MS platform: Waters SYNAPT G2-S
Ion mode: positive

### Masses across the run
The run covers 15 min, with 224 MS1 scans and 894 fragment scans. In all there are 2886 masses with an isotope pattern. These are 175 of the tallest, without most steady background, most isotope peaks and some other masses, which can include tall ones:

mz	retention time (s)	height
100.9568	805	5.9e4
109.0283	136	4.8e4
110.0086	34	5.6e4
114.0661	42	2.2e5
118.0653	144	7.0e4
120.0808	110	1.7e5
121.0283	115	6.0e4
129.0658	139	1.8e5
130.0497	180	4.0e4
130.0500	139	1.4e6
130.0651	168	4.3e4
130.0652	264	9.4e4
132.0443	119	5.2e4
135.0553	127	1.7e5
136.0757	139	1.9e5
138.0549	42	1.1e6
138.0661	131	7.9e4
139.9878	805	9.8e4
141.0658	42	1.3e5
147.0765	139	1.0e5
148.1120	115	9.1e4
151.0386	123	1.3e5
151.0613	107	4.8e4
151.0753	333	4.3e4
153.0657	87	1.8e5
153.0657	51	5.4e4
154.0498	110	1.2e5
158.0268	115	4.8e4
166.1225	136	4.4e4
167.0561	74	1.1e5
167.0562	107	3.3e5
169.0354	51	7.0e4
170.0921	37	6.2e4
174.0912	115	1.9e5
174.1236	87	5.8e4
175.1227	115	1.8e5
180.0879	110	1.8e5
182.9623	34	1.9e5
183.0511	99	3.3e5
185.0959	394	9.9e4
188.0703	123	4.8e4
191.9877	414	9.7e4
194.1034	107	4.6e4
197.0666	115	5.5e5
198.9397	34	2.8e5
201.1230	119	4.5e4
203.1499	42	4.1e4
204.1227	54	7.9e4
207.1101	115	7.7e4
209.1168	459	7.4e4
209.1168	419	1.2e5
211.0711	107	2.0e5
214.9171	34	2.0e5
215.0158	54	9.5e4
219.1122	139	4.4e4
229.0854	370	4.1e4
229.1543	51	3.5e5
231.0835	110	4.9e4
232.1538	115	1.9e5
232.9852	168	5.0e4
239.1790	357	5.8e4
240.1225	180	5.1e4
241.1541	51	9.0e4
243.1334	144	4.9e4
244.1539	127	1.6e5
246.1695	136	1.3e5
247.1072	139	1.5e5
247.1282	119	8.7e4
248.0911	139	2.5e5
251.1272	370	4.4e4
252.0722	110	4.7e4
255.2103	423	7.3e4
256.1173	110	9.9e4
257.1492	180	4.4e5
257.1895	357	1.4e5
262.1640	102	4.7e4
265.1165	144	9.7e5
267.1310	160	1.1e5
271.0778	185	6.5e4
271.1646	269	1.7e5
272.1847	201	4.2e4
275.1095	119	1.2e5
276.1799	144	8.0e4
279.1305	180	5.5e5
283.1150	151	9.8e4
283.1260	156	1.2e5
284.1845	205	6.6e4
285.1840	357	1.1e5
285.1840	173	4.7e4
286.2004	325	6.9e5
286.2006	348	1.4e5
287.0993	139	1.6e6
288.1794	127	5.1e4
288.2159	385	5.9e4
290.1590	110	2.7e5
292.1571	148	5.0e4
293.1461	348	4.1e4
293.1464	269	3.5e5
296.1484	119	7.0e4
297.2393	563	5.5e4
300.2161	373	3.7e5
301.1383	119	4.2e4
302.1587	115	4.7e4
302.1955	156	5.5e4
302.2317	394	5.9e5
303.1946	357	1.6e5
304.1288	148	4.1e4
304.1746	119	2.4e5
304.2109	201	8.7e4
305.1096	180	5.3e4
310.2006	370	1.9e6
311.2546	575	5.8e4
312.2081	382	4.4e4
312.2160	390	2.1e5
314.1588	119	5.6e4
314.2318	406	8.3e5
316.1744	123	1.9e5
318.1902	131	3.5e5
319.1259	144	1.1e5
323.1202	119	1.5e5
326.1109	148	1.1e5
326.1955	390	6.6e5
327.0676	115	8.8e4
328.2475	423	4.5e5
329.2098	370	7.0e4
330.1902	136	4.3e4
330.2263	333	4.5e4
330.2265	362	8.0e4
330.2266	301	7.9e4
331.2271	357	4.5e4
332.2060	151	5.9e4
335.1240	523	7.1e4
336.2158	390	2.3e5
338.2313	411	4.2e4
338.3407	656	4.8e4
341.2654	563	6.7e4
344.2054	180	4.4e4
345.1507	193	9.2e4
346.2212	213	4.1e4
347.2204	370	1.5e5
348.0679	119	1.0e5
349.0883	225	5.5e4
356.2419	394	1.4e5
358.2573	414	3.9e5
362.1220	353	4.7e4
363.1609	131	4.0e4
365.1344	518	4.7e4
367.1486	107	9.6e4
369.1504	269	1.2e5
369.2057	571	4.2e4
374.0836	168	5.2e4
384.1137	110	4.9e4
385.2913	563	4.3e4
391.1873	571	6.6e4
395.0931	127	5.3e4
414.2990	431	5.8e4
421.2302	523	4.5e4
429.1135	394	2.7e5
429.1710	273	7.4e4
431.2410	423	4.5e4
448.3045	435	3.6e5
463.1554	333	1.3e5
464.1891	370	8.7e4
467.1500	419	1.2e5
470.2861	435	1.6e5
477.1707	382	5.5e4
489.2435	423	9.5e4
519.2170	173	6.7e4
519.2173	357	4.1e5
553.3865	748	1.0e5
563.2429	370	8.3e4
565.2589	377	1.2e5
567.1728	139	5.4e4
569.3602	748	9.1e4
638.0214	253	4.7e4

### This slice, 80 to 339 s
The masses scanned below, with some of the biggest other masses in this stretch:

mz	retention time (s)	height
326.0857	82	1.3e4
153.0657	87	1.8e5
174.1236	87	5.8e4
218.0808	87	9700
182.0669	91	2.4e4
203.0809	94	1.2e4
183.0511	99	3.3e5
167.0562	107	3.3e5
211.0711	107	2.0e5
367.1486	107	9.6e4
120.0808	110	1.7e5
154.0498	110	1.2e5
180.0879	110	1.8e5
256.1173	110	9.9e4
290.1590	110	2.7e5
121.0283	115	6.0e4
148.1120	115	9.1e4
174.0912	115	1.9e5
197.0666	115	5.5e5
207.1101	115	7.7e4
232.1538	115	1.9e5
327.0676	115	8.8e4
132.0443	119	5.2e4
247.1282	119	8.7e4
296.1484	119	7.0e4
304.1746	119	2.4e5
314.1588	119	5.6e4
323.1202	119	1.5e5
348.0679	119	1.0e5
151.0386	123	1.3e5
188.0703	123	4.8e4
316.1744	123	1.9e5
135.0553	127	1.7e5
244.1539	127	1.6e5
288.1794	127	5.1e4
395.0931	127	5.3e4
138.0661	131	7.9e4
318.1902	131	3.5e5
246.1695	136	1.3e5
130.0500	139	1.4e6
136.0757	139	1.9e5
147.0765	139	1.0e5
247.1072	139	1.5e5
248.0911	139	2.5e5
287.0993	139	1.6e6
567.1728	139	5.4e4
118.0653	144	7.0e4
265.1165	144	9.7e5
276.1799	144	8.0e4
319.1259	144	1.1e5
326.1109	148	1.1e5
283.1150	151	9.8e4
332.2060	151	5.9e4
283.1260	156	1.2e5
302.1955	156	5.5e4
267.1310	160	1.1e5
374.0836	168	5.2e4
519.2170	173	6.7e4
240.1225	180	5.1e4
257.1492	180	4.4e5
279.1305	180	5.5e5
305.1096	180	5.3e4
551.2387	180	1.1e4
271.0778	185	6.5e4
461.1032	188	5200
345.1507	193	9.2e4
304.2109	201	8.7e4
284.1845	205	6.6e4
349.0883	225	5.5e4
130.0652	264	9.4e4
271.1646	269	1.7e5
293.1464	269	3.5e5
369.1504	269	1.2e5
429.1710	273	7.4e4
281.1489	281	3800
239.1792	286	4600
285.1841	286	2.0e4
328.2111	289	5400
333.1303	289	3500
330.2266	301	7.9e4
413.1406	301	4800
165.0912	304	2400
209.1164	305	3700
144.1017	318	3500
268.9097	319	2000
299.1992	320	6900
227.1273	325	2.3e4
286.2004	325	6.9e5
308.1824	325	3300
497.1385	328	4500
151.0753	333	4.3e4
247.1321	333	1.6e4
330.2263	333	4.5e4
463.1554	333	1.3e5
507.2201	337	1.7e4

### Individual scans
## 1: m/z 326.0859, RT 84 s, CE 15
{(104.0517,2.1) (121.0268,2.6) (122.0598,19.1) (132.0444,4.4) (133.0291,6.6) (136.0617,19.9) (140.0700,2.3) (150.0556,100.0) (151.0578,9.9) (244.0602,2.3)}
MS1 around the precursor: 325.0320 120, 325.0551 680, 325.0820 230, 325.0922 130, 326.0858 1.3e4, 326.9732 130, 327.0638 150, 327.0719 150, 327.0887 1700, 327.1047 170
C14H16NO8+; most likely C14H15NO8 as [M+H]+. No structure assigned. Class: Organooxygen compounds.
Annotated peaks: 150.0556 C8H8NO2+; 136.0617 C4H10NO4+; 133.0291 C8H5O2+; 132.0444 C8H6NO+; 122.0598 C7H8NO+

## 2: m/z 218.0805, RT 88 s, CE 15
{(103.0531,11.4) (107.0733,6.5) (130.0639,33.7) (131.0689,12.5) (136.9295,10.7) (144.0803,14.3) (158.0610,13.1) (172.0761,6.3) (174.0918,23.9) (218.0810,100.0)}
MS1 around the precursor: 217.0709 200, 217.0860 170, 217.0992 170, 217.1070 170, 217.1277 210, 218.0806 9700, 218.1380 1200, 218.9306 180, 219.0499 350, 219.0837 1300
Tentative composition C12H12NO3+.
Annotated peaks: 218.0810 C12H12NO3+ (precursor); 174.0918 C11H12NO+; 172.0761 C11H10NO+; 158.0610 C10H8NO+; 144.0803 C10H10N+; 130.0639 C9H8N+; 103.0531 C8H7+
Candidates for C12H11NO3 [M+H]+, with the chance of each: COC(=O)Cn1ccc(=O)c2ccccc21 (21%); not listed (79%)

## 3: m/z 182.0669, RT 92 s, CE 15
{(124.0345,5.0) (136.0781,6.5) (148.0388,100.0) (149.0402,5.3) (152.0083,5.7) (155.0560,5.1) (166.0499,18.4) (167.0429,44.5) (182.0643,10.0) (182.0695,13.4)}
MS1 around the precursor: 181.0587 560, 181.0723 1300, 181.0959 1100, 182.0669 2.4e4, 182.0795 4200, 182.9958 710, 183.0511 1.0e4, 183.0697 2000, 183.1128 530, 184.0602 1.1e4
C6H8N5O2+; most likely C6H7N5O2 as [M+H]+. No structure assigned.
Annotated peaks: 182.0695 C6H8N5O2+ (precursor); 155.0560 C5H7N4O2+

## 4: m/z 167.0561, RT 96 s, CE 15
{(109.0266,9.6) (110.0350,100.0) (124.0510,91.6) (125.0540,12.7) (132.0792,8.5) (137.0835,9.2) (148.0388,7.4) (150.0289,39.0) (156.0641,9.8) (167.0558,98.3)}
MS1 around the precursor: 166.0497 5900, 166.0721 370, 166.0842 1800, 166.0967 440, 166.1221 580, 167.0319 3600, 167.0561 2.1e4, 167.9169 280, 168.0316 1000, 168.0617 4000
C6H7N4O2+; most likely C6H6N4O2 as [M+H]+. No structure assigned.
Annotated peaks: 167.0558 C6H7N4O2+ (precursor); 150.0289 C6H4N3O2+; 124.0510 C5H6N3O+; 110.0350 C4H4N3O+
Candidates for C6H6N4O2 [M+H]+, with the chance of each: 3-imino-5-methylpyrrolo[3,4-c]pyrazole-4,6-diol, Cn1c(O)c2c(c1O)C(=N)N=N2 (6%); 1-Methylxanthine, Cn1c(=O)[nH]c2nc[nH]c2c1=O (5%); not listed (89%)

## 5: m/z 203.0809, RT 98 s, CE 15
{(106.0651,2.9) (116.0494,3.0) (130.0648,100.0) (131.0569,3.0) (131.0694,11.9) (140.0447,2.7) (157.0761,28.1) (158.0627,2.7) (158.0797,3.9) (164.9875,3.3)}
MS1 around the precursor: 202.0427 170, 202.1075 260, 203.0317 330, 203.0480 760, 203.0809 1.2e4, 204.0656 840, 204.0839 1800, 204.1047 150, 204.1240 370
C11H11N2O2+; most likely C11H10N2O2 as [M+H]+. No structure assigned.
Annotated peaks: 157.0761 C10H9N2+; 130.0648 C9H8N+

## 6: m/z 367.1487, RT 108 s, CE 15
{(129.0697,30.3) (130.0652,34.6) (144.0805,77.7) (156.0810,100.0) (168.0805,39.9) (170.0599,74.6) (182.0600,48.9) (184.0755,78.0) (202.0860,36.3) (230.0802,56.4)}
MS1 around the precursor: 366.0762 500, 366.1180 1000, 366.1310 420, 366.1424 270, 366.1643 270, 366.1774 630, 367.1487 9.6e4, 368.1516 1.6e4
Level 3: C17H22N2O7 | [M+H]+ | 1-beta-D-Glucopyranosyl-L-tryptophan or isomer | NC(Cc1cn(C2OC(CO)C(O)C(O)C2O)c2ccccc12)C(=O)O.
Annotated peaks: 230.0802 C13H12NO3+; 202.0860 C12H12NO2+; 184.0755 C12H10NO+; 182.0600 C12H8NO+; 170.0599 C11H8NO+; 168.0805 C12H10N+; 156.0810 C11H10N+; 144.0805 C10H10N+; 130.0652 C9H8N+; 129.0697 C10H9+

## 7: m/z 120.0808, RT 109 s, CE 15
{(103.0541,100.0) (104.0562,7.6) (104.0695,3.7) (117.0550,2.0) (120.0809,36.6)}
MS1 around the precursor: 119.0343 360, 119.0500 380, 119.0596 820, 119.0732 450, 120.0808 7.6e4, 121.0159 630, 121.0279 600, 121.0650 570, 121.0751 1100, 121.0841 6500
Composition C8H10N+; not identified further.
Annotated peaks: 120.0809 C8H10N+ (precursor); 103.0541 C8H7+

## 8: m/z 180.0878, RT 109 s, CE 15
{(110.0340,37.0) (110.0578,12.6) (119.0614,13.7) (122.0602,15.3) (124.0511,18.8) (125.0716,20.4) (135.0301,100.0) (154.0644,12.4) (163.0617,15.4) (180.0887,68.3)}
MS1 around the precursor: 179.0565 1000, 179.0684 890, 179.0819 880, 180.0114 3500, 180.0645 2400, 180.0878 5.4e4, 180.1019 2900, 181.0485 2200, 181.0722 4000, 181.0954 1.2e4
C7H10N5O+; most likely C7H9N5O as [M+H]+. No structure assigned.
Annotated peaks: 180.0887 C7H10N5O+ (precursor); 163.0617 C7H7N4O+; 135.0301 C5H3N4O+; 125.0716 C6H9N2O+; 124.0511 C5H6N3O+; 110.0340 C4H4N3O+
Candidates for C7H9N5O [M+H]+, with the chance of each: CN(C)c1nc2nc[nH]c2c(=O)[nH]1 (42%); not listed (58%)

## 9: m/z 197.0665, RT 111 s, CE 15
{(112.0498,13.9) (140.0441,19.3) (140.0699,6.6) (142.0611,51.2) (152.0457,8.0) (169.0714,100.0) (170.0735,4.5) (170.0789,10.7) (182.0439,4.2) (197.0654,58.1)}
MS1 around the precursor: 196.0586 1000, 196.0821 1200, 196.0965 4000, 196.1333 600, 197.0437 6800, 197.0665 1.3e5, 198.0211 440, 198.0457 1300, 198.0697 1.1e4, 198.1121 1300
C7H9N4O3+; most likely C7H8N4O3 as [M+H]+. No structure assigned.
Annotated peaks: 197.0654 C7H9N4O3+ (precursor); 169.0714 C6H9N4O2+; 152.0457 C6H6N3O2+; 142.0611 C5H8N3O2+; 112.0498 C4H6N3O+
Candidates for C7H8N4O3 [M+H]+, with the chance of each: 1,3-dimethyluric acid, Cn1c(=O)c2[nH]c(=O)[nH]c2n(C)c1=O (24%); 1,9-dimethyluric acid, Cn1c(=O)[nH]c2c([nH]c(=O)n2C)c1=O (6%); 6,8-dihydroxy-3,7-dimethylpurin-2-one, Cn1c(=O)[nH]c(=O)c2c1[nH]c(=O)n2C (6%); Cn1c(=O)[nH]c(=O)c2[nH]c(=O)n(C)c21 (5%); 1,7-dimethyluric acid, Cn1c(=O)[nH]c2[nH]c(=O)n(C)c2c1=O (4%); not listed (55%)

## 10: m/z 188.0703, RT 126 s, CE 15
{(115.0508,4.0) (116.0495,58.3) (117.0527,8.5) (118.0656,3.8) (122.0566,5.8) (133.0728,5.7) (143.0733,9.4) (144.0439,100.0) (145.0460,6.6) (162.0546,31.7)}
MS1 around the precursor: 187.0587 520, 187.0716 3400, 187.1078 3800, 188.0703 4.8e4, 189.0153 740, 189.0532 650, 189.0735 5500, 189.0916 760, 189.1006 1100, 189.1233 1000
Composition C11H10NO2+; not identified further. Class: Indoles and derivatives.
Annotated peaks: 162.0546 C9H8NO2+; 144.0439 C9H6NO+; 116.0495 C8H6N+

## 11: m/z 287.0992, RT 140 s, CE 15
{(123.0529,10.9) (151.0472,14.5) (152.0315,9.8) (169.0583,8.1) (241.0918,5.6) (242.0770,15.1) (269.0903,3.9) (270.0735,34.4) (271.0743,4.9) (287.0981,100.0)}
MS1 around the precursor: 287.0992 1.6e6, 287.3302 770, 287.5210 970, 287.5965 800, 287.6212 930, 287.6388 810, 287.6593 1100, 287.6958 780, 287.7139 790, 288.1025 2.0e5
[M+Na]+ of C13H16N2O4: Phenylacetylglutamine, NC(=O)CCC(NC(=O)Cc1ccccc1)C(=O)O.
Annotated peaks: 287.0981 C13H16N2NaO4+ (precursor); 270.0735 C13H13NNaO4+; 269.0903 C13H14N2NaO3+; 242.0770 C12H13NNaO3+; 169.0583 C5H10N2NaO3+; 152.0315 C5H7NNaO3+; 151.0472 C5H8N2NaO2+; 123.0529 C4H8N2NaO+
Candidates for C13H16N2O4 [M+Na]+, with the chance of each: Phenylacetylglutamine, NC(=O)CCC(NC(=O)Cc1ccccc1)C(=O)O (90%); not listed (10%)

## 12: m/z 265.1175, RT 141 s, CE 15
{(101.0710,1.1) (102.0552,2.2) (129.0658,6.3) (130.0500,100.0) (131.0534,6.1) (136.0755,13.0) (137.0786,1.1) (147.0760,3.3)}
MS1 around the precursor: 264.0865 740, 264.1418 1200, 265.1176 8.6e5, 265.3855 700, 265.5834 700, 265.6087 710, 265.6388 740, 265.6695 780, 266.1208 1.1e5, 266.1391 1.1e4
[M+H]+ of C13H16N2O4: Phenylacetylglutamine, NC(=O)CCC(NC(=O)Cc1ccccc1)C(=O)O.
Annotated peaks: 136.0755 C8H10NO+; 130.0500 C5H8NO3+; 129.0658 C5H9N2O2+
Candidates for C13H16N2O4 [M+H]+, with the chance of each: Phenylacetylglutamine, NC(=O)CCC(NC(=O)Cc1ccccc1)C(=O)O (94%); not listed (6%)

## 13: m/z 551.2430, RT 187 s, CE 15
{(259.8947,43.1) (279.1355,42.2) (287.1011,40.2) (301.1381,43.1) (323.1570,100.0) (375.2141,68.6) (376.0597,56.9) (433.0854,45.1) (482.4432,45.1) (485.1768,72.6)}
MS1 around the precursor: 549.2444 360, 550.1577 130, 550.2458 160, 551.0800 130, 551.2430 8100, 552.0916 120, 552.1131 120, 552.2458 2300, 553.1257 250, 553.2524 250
Losses from the precursor: C6H8O6 to 375.2141.

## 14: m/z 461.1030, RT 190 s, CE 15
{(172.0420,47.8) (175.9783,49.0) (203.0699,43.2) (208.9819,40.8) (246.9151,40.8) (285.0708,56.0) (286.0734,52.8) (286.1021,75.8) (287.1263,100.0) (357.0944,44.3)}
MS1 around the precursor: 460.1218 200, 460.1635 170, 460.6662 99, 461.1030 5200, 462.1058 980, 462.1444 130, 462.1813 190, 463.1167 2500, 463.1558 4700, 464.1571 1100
Losses from the precursor: C6H8O6 to 285.0708.

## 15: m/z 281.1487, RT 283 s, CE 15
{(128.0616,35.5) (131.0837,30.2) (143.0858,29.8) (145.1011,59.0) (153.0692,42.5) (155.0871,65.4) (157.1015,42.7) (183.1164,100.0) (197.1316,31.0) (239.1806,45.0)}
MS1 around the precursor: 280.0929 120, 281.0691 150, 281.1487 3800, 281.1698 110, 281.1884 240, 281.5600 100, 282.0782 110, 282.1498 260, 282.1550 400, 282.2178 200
C14H21N2O4+; most likely C14H20N2O4 as [M+H]+. No structure assigned. This scan alone may not settle the call.
Annotated peaks: 157.1015 C12H13+; 155.0871 C12H11+; 153.0692 C12H9+; 145.1011 C11H13+; 143.0858 C11H11+
Candidates for C14H20N2O4 [M+H]+, with the chance of each: CC(=O)NC1C=CC(CCC(NC(C)=O)C(=O)O)C=C1 (9%); CC(=O)NC(CCCCn1cccc1C(C)=O)C(=O)O (in silico) (4%); not listed (87%)

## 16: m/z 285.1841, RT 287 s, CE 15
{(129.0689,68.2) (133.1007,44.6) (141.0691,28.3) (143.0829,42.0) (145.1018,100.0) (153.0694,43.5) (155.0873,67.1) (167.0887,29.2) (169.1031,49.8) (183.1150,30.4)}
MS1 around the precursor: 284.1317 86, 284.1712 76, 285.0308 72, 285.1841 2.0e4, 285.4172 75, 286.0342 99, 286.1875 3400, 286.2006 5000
Composition C19H25O2+; not identified further. Some main peaks are unassigned, so the spectrum may be mixed.

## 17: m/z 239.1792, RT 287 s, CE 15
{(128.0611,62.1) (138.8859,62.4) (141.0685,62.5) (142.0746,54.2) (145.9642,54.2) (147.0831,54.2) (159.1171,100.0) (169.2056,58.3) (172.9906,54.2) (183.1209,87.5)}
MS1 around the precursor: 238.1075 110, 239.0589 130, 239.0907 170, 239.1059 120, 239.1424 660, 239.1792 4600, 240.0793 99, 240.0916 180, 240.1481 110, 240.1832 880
Tentative composition C18H23+. This scan alone may not settle the call. Some main peaks are unassigned, so the spectrum may be mixed.

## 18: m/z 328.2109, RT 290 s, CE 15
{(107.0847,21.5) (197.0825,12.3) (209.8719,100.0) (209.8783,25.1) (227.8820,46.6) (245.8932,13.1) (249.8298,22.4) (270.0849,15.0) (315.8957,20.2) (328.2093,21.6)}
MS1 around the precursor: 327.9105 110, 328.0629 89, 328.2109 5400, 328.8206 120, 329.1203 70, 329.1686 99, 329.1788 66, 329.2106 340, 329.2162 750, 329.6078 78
Unassigned.

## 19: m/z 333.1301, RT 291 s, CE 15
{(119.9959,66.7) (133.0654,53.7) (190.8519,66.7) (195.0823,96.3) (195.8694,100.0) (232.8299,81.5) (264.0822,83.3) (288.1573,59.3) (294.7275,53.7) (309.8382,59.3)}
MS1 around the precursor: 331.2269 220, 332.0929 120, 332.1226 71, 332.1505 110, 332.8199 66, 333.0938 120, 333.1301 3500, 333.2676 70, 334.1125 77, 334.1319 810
Tentative composition C16H22NaO6+. This ion alone may not settle the call. Some main peaks are unassigned, so the spectrum may be mixed.

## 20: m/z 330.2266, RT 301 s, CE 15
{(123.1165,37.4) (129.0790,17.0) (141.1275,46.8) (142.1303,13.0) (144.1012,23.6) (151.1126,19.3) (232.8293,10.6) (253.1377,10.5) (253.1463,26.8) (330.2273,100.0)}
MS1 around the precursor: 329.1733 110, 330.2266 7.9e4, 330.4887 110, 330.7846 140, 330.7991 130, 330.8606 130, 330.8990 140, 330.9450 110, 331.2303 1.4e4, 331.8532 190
Tentative composition C17H32NO5+.
Annotated peaks: 330.2273 C17H32NO5+ (precursor); 151.1126 C10H15O+; 144.1012 C7H14NO2+; 141.1275 C9H17O+; 123.1165 C9H15+

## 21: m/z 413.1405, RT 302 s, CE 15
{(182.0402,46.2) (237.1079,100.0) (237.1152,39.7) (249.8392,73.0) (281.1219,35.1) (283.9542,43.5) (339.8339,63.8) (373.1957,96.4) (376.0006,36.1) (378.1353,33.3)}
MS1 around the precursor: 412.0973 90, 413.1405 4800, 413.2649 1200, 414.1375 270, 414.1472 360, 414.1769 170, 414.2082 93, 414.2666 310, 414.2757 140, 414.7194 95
Losses from the precursor: C6H8O6 to 237.1079.

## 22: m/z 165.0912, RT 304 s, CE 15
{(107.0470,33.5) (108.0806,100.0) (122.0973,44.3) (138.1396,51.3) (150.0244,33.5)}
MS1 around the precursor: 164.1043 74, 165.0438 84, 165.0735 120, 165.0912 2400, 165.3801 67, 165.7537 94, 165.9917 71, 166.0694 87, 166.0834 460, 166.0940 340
Tentative composition C10H13O2+. Some main peaks are unassigned, so the spectrum may be mixed.

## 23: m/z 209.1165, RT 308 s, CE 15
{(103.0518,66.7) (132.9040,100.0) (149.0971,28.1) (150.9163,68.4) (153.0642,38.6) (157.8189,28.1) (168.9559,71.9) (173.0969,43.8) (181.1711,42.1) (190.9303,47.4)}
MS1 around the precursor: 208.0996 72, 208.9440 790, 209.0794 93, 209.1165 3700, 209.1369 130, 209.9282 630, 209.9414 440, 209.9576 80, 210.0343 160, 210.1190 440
Tentative composition C12H17O3+. This scan alone may not settle the call. Some main peaks are unassigned, so the spectrum may be mixed.

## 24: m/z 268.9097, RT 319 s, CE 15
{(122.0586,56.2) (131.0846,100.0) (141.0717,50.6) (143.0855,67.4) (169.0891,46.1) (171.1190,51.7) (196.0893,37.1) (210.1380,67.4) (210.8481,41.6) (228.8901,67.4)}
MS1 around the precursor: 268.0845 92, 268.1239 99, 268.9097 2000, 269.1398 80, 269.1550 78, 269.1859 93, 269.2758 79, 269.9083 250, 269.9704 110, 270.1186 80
Unknown.

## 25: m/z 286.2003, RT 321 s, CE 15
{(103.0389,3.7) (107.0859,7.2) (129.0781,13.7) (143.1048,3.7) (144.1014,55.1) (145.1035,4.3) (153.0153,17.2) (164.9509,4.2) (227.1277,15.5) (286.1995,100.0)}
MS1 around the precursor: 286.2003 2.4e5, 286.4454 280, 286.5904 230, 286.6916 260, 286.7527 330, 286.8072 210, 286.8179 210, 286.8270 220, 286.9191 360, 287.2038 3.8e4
Tentative composition C15H28NO4+.
Annotated peaks: 286.1995 C15H28NO4+ (precursor); 227.1277 C12H19O4+; 144.1014 C7H14NO2+; 107.0859 C8H11+; 103.0389 C4H7O3+

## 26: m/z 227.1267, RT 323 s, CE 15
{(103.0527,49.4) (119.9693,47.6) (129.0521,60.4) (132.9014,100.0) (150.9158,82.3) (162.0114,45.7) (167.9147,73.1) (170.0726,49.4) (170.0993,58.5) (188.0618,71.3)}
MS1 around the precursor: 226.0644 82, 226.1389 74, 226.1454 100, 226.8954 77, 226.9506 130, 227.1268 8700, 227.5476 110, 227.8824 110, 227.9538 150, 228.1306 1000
Comes out with scan 25, which has this ion among its fragments, so it may be a piece formed before the scan. Without that clue: Tentative composition C12H19O4+. May be an in-source fragment. Some main peaks are unassigned, so the spectrum may be mixed.

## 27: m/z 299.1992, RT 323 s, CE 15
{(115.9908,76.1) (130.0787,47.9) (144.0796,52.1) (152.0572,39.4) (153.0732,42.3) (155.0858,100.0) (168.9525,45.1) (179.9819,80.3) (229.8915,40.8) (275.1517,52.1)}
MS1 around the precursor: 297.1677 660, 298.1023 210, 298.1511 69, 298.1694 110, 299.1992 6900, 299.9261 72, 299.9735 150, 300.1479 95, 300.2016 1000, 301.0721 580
Tentative composition C20H27O2+. This scan alone may not settle the call. Some main peaks are unassigned, so the spectrum may be mixed.

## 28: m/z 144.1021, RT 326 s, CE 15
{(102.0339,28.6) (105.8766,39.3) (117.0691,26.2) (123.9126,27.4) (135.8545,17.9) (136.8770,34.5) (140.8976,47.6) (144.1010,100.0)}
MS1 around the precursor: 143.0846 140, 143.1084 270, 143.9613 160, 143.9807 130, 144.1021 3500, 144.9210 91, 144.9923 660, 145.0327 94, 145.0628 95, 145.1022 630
Tentative composition C7H14NO2+. Some main peaks are unassigned, so the spectrum may be mixed.

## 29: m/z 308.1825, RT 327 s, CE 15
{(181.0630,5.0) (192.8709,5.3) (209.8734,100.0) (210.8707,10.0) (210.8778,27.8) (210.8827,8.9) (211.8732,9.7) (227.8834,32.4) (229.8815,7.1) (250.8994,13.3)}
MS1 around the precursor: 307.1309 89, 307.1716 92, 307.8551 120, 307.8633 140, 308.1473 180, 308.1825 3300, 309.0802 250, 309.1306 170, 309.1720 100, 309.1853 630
Tentative composition C15H27NNaO4+. This ion alone may not settle the call. Some main peaks are unassigned, so the spectrum may be mixed.

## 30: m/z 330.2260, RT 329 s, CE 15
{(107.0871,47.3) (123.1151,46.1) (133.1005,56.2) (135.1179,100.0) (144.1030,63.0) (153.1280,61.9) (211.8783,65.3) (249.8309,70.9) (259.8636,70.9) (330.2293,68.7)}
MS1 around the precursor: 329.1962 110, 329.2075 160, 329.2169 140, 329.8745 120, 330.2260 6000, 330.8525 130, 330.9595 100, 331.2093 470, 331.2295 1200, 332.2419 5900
Tentative composition C17H32NO5+. This scan alone may not settle the call. Some main peaks are unassigned, so the spectrum may be mixed.

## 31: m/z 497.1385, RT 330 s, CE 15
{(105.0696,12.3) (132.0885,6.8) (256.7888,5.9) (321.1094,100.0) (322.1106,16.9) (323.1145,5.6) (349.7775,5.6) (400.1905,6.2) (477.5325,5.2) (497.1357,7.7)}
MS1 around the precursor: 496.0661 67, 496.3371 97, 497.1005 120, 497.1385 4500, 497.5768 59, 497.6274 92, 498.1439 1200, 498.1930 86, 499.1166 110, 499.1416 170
Tentative composition C24H26NaO10+. This scan alone may not settle the call.
Annotated peaks: 321.1094 C18H18NaO4+; 105.0696 C8H9+

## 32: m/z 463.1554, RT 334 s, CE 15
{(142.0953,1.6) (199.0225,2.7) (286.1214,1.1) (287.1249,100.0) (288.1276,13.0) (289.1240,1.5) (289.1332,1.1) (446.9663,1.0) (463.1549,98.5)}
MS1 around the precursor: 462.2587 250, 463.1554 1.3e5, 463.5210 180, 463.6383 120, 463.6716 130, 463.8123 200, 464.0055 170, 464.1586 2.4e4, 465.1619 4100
C21H28NaO10+; most likely C21H28O10 as [M+Na]+. No structure assigned.
Annotated peaks: 463.1549 C21H28NaO10+ (precursor); 287.1249 C15H20NaO4+
Candidates for C21H28O10 [M+Na]+, with the chance of each: gamma-CEHC glucuronide, Cc1c(OC2OC(C(=O)O)C(O)C(O)C2O)cc2c(c1C)OC(C)(CCC(=O)O)CC2 (44%); not listed (56%)

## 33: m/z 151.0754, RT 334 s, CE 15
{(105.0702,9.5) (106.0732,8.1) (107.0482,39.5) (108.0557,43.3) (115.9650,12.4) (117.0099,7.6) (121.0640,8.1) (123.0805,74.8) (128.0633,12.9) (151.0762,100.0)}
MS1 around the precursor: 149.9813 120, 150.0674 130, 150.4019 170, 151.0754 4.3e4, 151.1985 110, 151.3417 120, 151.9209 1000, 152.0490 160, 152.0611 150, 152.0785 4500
Composition C9H11O2+; not identified further.
Annotated peaks: 151.0762 C9H11O2+ (precursor); 123.0805 C8H11O+; 121.0640 C8H9O+; 107.0482 C7H7O+; 105.0702 C8H9+

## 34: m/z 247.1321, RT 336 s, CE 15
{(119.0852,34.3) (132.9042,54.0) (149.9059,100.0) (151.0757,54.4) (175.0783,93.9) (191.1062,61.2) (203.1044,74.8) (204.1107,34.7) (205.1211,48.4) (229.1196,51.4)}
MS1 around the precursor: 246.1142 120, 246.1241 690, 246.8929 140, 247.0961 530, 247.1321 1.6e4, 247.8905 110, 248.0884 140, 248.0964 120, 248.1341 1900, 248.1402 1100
Tentative composition C15H19O3+. Some main peaks are unassigned, so the spectrum may be mixed.

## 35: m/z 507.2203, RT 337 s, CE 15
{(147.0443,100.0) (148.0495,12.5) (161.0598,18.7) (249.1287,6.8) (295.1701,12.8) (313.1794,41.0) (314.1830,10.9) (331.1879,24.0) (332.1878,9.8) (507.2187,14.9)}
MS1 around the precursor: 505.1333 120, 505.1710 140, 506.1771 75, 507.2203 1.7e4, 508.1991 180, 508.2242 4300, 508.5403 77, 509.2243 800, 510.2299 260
Tentative composition C26H35O10+. This ion alone may not settle the call.
Annotated peaks: 507.2187 C26H35O10+ (precursor); 331.1879 C20H27O4+; 313.1794 C20H25O3+; 295.1701 C20H23O2+; 249.1287 C18H17O+; 161.0598 C10H9O2+; 147.0443 C9H7O2+

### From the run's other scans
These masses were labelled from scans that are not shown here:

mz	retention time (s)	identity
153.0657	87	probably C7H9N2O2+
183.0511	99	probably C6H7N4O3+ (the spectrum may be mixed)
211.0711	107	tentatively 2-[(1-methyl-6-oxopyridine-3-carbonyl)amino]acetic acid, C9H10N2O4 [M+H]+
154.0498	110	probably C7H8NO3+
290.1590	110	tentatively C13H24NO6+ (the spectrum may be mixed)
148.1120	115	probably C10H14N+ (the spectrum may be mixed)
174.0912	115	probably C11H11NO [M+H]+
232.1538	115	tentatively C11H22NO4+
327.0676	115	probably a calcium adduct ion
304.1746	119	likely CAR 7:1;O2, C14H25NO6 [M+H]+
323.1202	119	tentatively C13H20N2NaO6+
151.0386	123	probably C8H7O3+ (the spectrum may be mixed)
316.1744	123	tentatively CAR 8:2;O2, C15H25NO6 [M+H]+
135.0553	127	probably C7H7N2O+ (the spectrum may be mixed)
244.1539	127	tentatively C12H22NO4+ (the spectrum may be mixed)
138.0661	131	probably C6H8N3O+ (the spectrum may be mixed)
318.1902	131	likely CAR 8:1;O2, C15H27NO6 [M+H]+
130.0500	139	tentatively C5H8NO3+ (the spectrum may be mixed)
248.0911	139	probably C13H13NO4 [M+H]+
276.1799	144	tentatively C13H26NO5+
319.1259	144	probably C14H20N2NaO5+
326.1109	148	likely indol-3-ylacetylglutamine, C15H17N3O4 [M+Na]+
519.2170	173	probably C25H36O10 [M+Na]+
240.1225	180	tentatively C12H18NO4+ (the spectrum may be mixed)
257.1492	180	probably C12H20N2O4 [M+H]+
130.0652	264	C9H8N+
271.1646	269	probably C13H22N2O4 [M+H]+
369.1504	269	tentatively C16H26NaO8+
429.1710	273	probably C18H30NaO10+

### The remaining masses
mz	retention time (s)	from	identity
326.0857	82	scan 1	probably C14H15NO8 [M+H]+
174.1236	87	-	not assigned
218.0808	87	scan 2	tentatively C12H12NO3+
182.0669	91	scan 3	probably C6H7N5O2 [M+H]+
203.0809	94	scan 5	probably C11H10N2O2 [M+H]+
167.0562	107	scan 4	probably C6H6N4O2 [M+H]+
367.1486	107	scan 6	tentatively 1-beta-D-Glucopyranosyl-L-tryptophan or an isomer, C17H22N2O7 [M+H]+
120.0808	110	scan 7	C8H10N+
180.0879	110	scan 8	probably C7H9N5O [M+H]+
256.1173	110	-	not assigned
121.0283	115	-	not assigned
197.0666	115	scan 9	probably C7H8N4O3 [M+H]+
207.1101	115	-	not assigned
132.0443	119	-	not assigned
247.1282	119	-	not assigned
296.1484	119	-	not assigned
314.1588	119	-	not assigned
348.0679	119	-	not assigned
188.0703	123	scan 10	C11H10NO2+
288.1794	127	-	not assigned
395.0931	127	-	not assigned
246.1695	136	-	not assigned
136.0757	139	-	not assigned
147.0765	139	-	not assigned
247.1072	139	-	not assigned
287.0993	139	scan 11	Phenylacetylglutamine, C13H16N2O4 [M+Na]+
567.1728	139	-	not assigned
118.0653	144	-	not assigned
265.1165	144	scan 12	Phenylacetylglutamine, C13H16N2O4 [M+H]+
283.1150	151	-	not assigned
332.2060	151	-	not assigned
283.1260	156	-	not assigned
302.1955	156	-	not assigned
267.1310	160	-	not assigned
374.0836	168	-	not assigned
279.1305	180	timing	probably [M+Na]+ of the molecule that gives 257.1492 (C12H20N2O4)
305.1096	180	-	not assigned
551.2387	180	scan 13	not assigned
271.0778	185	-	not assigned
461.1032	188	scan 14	not assigned
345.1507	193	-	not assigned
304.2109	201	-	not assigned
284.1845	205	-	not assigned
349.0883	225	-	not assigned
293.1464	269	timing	probably [M+Na]+ of the molecule that gives 271.1646 (C13H22N2O4)
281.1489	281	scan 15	probably C14H20N2O4 [M+H]+
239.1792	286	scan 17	tentatively C18H23+ (the spectrum may be mixed)
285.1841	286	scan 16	probably C19H25O2+ (the spectrum may be mixed)
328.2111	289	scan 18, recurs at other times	not assigned (perhaps background, or a peak's tail)
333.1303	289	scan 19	tentatively C16H22NaO6+ (the spectrum may be mixed)
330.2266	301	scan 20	tentatively C17H32NO5+
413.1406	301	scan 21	not assigned
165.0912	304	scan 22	tentatively C10H13O2+ (the spectrum may be mixed)
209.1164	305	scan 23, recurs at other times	tentatively C12H17O3+ (the spectrum may be mixed) (perhaps background, or a peak's tail)
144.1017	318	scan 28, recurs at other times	tentatively C7H14NO2+ (the spectrum may be mixed) (perhaps background, or a peak's tail)
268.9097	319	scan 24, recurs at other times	not assigned (perhaps background, or a peak's tail)
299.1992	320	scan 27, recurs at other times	tentatively C20H27O2+ (the spectrum may be mixed) (perhaps background, or a peak's tail)
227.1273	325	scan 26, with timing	C12H19O4+, probably an in-source fragment of the molecule that gives 286.2004 (tentatively C15H28NO4+)
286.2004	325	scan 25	tentatively C15H28NO4+
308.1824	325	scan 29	tentatively C15H27NNaO4+ (the spectrum may be mixed)
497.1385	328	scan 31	tentatively C24H26NaO10+
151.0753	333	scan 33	C9H11O2+
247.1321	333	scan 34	tentatively C15H19O3+ (the spectrum may be mixed)
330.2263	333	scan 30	tentatively C17H32NO5+ (the spectrum may be mixed)
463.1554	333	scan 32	probably C21H28O10 [M+Na]+
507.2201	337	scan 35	tentatively C26H35O10+

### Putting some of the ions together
- At 180 s, 2 masses probably come from one molecule, C12H20N2O4: 257.1492 [M+H]+ and 279.1305 [M+Na]+.
- At 269 s, 2 masses probably come from one molecule, C13H22N2O4: 271.1646 [M+H]+ and 293.1464 [M+Na]+.